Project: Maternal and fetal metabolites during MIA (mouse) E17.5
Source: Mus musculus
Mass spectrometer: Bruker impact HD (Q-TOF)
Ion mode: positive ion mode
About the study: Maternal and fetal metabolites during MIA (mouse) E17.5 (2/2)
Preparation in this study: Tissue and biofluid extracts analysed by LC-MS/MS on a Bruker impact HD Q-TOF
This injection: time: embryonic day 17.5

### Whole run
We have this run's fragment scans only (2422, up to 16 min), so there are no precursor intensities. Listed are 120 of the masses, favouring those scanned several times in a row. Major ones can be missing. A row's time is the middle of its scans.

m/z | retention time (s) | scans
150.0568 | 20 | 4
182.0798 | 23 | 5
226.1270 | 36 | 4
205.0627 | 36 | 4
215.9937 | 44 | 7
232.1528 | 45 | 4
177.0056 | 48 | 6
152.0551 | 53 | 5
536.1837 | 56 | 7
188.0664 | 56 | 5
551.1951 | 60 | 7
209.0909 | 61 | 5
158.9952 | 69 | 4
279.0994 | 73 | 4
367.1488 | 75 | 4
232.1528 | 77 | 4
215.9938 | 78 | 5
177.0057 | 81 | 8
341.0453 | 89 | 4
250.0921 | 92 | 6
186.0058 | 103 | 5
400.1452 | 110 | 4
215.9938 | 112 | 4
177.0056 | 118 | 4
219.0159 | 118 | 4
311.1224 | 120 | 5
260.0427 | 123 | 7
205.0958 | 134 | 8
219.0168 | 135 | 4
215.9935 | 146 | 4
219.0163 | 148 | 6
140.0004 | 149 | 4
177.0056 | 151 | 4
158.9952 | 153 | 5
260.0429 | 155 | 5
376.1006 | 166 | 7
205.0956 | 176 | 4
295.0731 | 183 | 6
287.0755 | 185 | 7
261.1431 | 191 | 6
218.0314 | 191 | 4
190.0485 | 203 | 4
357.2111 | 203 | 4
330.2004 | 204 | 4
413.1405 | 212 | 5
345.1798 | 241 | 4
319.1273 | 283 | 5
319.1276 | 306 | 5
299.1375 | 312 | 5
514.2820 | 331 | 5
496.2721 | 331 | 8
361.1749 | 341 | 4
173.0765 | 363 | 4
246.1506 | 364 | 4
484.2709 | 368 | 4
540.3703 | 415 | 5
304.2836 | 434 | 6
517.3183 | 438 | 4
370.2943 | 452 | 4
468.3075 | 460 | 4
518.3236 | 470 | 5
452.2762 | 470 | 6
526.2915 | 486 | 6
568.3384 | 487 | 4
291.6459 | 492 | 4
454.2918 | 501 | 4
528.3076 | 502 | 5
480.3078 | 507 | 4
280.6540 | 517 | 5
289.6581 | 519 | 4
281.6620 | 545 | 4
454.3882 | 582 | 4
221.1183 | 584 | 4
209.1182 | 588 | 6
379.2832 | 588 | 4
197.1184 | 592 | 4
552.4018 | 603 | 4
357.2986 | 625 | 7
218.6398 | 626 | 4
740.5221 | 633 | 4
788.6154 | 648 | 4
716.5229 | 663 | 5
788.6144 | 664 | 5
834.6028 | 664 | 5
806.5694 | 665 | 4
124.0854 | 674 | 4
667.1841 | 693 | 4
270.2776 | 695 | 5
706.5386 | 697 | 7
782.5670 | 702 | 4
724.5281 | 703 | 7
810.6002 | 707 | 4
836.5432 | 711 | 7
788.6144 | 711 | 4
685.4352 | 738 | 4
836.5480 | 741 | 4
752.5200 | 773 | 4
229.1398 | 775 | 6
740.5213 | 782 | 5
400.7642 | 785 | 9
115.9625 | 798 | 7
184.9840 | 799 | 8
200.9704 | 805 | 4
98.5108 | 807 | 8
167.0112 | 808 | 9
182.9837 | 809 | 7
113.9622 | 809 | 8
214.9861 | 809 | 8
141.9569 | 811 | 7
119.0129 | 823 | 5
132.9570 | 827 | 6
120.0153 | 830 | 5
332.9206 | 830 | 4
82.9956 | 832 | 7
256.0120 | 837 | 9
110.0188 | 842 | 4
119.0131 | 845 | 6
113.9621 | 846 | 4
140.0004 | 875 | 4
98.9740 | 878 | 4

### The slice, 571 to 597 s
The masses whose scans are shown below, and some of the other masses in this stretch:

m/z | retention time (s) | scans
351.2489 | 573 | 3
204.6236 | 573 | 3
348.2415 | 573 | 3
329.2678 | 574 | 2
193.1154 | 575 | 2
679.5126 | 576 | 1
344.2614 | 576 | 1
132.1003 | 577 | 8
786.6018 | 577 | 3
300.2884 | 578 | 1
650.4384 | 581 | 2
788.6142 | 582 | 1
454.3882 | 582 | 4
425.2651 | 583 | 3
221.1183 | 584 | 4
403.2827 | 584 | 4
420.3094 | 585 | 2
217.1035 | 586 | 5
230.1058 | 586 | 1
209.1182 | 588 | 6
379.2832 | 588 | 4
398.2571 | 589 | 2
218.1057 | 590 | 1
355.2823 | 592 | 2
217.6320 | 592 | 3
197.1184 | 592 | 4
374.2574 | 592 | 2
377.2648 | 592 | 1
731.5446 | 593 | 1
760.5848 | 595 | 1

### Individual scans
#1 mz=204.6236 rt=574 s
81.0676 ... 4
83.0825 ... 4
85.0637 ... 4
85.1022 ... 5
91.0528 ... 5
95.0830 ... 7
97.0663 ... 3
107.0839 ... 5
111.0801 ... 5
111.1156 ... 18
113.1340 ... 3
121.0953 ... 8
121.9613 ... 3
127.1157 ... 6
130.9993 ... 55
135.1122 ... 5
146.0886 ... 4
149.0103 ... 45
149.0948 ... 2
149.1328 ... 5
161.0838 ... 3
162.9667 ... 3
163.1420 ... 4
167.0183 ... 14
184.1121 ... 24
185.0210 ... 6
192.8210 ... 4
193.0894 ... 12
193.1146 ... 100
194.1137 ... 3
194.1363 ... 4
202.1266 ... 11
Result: Unknown.

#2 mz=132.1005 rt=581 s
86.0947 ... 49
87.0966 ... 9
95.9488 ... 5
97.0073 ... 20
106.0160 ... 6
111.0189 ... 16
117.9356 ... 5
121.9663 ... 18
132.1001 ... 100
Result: Composition C6H14NO2+; not identified further. A better scan would help confirm this.

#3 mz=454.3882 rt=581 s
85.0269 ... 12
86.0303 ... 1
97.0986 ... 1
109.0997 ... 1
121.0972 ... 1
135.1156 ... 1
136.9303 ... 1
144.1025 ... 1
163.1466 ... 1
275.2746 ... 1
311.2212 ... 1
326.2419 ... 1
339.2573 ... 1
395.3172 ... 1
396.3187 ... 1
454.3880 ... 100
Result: Composition C27H52NO4+; not identified further. A better scan would help confirm this. Estimated probability 0.95.
Fragment ions:
85.0269 = C4H5O2+
109.0997 = C8H13+
135.1156 = C10H15+
163.1466 = C12H19+
454.3880 = C27H52NO4+ (precursor)

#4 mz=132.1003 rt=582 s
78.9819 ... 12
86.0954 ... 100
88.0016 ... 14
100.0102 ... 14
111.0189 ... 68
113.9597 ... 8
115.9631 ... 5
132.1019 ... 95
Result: Precursor loses CH2O2 to 86.0954. Low-mass fragments fit 86.0954 C5H12N+. Often a marker: 86.0954 (leucine or isoleucine immonium); isomers are possible.

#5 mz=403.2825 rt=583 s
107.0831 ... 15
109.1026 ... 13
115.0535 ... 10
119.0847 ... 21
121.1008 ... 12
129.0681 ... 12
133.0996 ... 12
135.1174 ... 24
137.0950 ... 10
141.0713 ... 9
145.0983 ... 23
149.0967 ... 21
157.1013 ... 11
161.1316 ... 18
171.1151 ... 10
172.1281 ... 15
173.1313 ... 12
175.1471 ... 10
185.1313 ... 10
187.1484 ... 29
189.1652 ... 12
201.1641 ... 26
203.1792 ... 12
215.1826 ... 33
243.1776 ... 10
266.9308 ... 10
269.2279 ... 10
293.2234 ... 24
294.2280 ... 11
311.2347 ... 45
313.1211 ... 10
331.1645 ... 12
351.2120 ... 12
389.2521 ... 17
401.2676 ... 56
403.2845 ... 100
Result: Low-mass fragments fit 173.1313 C13H17+, 171.1151 C13H15+, 161.1316 C12H17+, 133.0996 C10H13+, 129.0681 C10H9+, 121.1008 C9H13+, 119.0847 C9H11+, 115.0535 C9H7+.

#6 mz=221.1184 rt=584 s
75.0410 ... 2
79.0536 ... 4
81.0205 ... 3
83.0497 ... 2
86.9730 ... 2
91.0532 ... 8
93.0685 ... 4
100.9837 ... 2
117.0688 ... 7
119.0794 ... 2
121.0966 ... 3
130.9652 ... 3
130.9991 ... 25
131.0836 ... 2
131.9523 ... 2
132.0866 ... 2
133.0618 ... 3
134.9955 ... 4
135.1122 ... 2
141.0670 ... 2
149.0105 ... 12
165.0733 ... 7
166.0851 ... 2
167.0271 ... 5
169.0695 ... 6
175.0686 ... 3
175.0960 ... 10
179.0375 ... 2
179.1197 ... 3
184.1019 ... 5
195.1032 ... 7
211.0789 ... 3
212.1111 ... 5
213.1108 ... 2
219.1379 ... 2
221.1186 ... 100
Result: Low-mass fragments fit 79.0536 C6H7+.

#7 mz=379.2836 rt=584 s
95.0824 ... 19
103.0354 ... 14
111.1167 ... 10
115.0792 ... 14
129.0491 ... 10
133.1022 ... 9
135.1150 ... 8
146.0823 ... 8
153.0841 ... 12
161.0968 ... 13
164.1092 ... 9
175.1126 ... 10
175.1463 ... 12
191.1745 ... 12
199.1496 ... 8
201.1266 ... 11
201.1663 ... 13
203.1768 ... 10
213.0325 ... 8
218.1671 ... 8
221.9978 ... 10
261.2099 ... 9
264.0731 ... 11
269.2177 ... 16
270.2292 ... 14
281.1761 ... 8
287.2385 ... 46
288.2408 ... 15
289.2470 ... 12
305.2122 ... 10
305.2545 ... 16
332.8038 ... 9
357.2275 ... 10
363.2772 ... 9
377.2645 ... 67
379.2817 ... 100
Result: Best ion formula, uncertain: C23H39O4+. Some main peaks are unassigned, so the spectrum may be mixed.

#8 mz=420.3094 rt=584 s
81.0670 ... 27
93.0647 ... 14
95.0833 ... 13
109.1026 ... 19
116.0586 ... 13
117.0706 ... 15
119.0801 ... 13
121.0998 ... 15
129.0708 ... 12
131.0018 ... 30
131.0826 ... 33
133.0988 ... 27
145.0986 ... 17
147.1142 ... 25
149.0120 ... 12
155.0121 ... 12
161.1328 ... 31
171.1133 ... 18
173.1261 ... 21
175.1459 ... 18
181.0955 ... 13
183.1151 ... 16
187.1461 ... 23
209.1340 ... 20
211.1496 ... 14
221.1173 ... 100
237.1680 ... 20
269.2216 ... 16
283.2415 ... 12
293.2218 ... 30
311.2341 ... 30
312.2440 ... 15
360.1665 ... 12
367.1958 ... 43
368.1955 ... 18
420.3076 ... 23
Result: Best ion formula, uncertain: C25H42NO4+.

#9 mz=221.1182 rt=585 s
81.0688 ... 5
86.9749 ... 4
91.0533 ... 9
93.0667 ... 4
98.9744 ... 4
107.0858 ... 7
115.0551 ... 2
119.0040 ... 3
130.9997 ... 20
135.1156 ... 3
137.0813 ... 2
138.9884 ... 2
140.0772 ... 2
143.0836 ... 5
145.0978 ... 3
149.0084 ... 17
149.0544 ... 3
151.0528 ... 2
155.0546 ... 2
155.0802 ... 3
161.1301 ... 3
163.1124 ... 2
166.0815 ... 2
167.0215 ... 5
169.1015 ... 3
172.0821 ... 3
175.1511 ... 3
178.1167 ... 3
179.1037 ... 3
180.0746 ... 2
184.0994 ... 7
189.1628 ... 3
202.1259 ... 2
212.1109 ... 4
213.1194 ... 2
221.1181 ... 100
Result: Low-mass fragments fit 91.0533 C7H7+. Often a marker: 91.0533 (benzyl or tropylium); isomers are possible.

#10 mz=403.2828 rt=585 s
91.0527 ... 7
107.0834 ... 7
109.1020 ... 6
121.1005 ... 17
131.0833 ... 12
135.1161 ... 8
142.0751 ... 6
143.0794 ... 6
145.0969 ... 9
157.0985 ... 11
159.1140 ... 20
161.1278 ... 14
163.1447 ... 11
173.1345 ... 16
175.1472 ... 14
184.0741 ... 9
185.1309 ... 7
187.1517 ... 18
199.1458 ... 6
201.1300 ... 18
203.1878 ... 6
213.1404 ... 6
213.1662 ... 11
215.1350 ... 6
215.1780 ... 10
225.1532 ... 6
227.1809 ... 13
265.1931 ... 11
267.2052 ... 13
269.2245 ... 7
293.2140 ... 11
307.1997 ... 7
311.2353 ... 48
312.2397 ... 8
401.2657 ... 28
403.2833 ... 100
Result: Composition C25H39O4+; not identified further.

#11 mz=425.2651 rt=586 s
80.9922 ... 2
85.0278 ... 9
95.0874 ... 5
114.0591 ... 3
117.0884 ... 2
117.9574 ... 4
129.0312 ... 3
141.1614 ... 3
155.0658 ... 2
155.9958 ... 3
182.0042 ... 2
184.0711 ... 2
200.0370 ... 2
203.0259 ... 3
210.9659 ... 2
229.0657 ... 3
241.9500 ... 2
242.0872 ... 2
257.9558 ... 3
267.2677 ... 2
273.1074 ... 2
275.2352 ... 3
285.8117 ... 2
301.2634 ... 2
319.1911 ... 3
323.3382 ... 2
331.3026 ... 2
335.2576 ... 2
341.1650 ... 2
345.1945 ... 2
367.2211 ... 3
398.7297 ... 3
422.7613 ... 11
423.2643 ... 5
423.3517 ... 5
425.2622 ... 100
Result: Best ion formula, uncertain: C25H38NaO4+. This ion alone may not settle the call.

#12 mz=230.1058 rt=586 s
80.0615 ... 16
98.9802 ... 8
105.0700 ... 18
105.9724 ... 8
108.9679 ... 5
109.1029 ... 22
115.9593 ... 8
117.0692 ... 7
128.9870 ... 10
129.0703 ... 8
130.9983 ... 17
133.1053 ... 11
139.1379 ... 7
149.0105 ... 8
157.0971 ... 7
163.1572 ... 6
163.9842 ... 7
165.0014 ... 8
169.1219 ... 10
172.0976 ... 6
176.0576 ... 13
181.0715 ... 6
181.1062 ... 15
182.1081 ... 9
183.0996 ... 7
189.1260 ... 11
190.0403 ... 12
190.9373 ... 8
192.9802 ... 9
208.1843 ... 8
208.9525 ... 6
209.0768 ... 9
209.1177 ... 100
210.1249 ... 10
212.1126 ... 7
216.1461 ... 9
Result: Low-mass fragments fit 169.1219 C10H17O2+, 105.0700 C8H9+.

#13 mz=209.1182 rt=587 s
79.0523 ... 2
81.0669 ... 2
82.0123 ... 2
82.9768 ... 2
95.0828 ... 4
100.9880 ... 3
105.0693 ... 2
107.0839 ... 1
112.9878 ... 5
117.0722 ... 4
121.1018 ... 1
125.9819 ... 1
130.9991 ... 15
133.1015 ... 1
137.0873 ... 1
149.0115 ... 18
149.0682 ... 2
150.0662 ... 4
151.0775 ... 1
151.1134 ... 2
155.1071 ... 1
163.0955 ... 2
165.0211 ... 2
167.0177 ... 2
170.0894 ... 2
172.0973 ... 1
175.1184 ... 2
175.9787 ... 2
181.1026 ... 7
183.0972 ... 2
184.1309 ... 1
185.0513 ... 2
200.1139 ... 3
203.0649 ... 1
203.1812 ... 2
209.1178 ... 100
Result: Low-mass fragments fit 105.0693 C8H9+.

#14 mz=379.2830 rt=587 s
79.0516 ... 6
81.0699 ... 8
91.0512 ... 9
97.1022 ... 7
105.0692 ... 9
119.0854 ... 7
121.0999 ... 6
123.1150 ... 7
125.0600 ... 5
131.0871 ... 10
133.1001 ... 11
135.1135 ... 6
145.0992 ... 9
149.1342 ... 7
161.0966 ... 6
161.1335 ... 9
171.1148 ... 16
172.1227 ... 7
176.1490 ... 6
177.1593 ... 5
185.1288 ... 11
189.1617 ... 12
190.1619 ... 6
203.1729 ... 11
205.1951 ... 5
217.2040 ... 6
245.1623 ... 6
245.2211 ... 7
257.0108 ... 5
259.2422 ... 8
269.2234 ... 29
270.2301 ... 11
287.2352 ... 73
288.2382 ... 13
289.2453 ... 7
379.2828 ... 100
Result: A weak lead: MG 20:4, C23H38O4, [M+H]+. Estimated probability 0.56.
Fragment ions:
81.0699 = C6H9+
105.0692 = C8H9+
119.0854 = C9H11+
121.0999 = C9H13+
123.1150 = C9H15+
133.1001 = C10H13+
145.0992 = C11H13+
171.1148 = C13H15+
172.1227 = C13H16+•
189.1617 = C14H21+
269.2234 = C20H29+
270.2301 = C20H30+•
287.2352 = C20H31O+ loss of C3H8O3
379.2828 = C23H39O4+ (precursor)

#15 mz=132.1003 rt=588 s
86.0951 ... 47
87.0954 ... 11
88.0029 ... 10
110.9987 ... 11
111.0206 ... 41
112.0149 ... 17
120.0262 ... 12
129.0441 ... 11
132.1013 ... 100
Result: Likely formula C6H13NO2 ([M+H]+, ion C6H14NO2+).

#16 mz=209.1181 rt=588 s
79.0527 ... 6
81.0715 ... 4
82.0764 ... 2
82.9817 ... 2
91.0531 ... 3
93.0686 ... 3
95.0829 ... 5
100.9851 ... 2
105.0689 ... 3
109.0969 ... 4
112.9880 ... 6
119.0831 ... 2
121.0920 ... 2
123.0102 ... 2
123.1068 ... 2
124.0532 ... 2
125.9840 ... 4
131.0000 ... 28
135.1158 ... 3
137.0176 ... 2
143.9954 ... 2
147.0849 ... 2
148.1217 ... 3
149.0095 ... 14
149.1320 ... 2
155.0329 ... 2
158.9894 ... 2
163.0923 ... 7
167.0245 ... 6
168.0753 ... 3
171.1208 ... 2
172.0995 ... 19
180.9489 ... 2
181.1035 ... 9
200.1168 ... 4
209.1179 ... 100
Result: Low-mass fragments fit 149.1320 C11H17+, 135.1158 C10H15+, 105.0689 C8H9+.

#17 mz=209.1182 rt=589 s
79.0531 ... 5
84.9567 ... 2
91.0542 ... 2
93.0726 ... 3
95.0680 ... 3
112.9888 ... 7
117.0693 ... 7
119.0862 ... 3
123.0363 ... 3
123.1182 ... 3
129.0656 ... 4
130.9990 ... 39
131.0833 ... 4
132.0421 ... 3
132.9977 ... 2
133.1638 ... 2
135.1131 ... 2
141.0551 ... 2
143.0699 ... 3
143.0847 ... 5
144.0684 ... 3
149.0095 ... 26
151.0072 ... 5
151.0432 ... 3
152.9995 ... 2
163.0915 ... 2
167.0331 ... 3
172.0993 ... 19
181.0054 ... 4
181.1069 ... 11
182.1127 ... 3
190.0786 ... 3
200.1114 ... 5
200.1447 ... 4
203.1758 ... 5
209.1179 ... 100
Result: Low-mass fragments fit 143.0847 C11H11+, 117.0693 C9H9+, 91.0542 C7H7+.

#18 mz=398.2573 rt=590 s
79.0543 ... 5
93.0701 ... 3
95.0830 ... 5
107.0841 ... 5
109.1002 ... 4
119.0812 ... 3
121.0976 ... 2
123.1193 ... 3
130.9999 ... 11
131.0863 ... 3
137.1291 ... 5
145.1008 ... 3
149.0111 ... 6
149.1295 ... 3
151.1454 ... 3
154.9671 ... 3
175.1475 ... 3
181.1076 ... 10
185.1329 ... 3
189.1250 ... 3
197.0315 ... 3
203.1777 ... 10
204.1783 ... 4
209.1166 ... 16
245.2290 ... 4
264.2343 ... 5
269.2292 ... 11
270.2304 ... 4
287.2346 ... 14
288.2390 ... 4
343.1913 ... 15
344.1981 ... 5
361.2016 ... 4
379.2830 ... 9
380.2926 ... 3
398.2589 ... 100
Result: Low-mass fragments fit 145.1008 C11H13+, 109.1002 C8H13+, 107.0841 C8H11+, 93.0701 C7H9+, 79.0543 C6H7+.

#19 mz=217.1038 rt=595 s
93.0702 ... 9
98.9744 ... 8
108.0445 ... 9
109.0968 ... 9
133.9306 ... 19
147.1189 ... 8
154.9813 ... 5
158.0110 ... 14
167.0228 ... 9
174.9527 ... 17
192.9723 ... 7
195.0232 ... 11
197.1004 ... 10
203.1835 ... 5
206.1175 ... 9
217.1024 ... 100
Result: Low-mass fragments fit 93.0702 C7H9+.

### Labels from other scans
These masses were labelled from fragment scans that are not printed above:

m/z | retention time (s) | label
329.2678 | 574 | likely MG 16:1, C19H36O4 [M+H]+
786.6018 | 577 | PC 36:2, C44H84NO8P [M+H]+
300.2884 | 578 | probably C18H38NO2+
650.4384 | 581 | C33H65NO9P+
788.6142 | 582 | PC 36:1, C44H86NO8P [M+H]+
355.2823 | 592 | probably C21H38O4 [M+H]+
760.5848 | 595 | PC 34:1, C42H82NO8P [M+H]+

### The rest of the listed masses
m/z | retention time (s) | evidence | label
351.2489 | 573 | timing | probably [M+Na]+ of the molecule that gives 329.2678 (likely MG 16:1)
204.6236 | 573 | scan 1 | unassigned
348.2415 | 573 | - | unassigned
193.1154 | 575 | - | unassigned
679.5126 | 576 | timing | probably [2M+Na]+ of the molecule that gives 329.2678 (likely MG 16:1)
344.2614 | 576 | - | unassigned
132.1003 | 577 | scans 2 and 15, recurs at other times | probably C6H13NO2 [M+H]+ (perhaps background, or a peak's tail)
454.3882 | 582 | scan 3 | probably C27H52NO4+
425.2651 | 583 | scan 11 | tentatively C25H38NaO4+
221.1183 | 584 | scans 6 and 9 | unassigned
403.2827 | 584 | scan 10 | probably C25H39O4+
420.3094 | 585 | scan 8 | tentatively C25H42NO4+
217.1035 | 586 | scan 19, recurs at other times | unassigned (perhaps background, or a peak's tail)
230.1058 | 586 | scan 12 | unassigned
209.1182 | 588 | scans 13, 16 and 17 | unassigned
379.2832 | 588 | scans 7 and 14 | tentatively MG 20:4, C23H38O4 [M+H]+
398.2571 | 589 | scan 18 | unassigned
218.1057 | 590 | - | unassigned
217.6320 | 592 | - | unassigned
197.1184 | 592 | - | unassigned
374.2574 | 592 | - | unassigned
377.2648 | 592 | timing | probably [M+Na]+ of the molecule that gives 355.2823 (C21H38O4)
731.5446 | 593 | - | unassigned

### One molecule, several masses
- At 574 s, 3 masses probably come from one molecule, likely MG 16:1 (C19H36O4): 329.2678 [M+H]+, 351.2489 [M+Na]+ and 679.5126 [2M+Na]+.
- At 592 s, 2 masses probably come from one molecule, C21H38O4: 355.2823 [M+H]+ and 377.2648 [M+Na]+.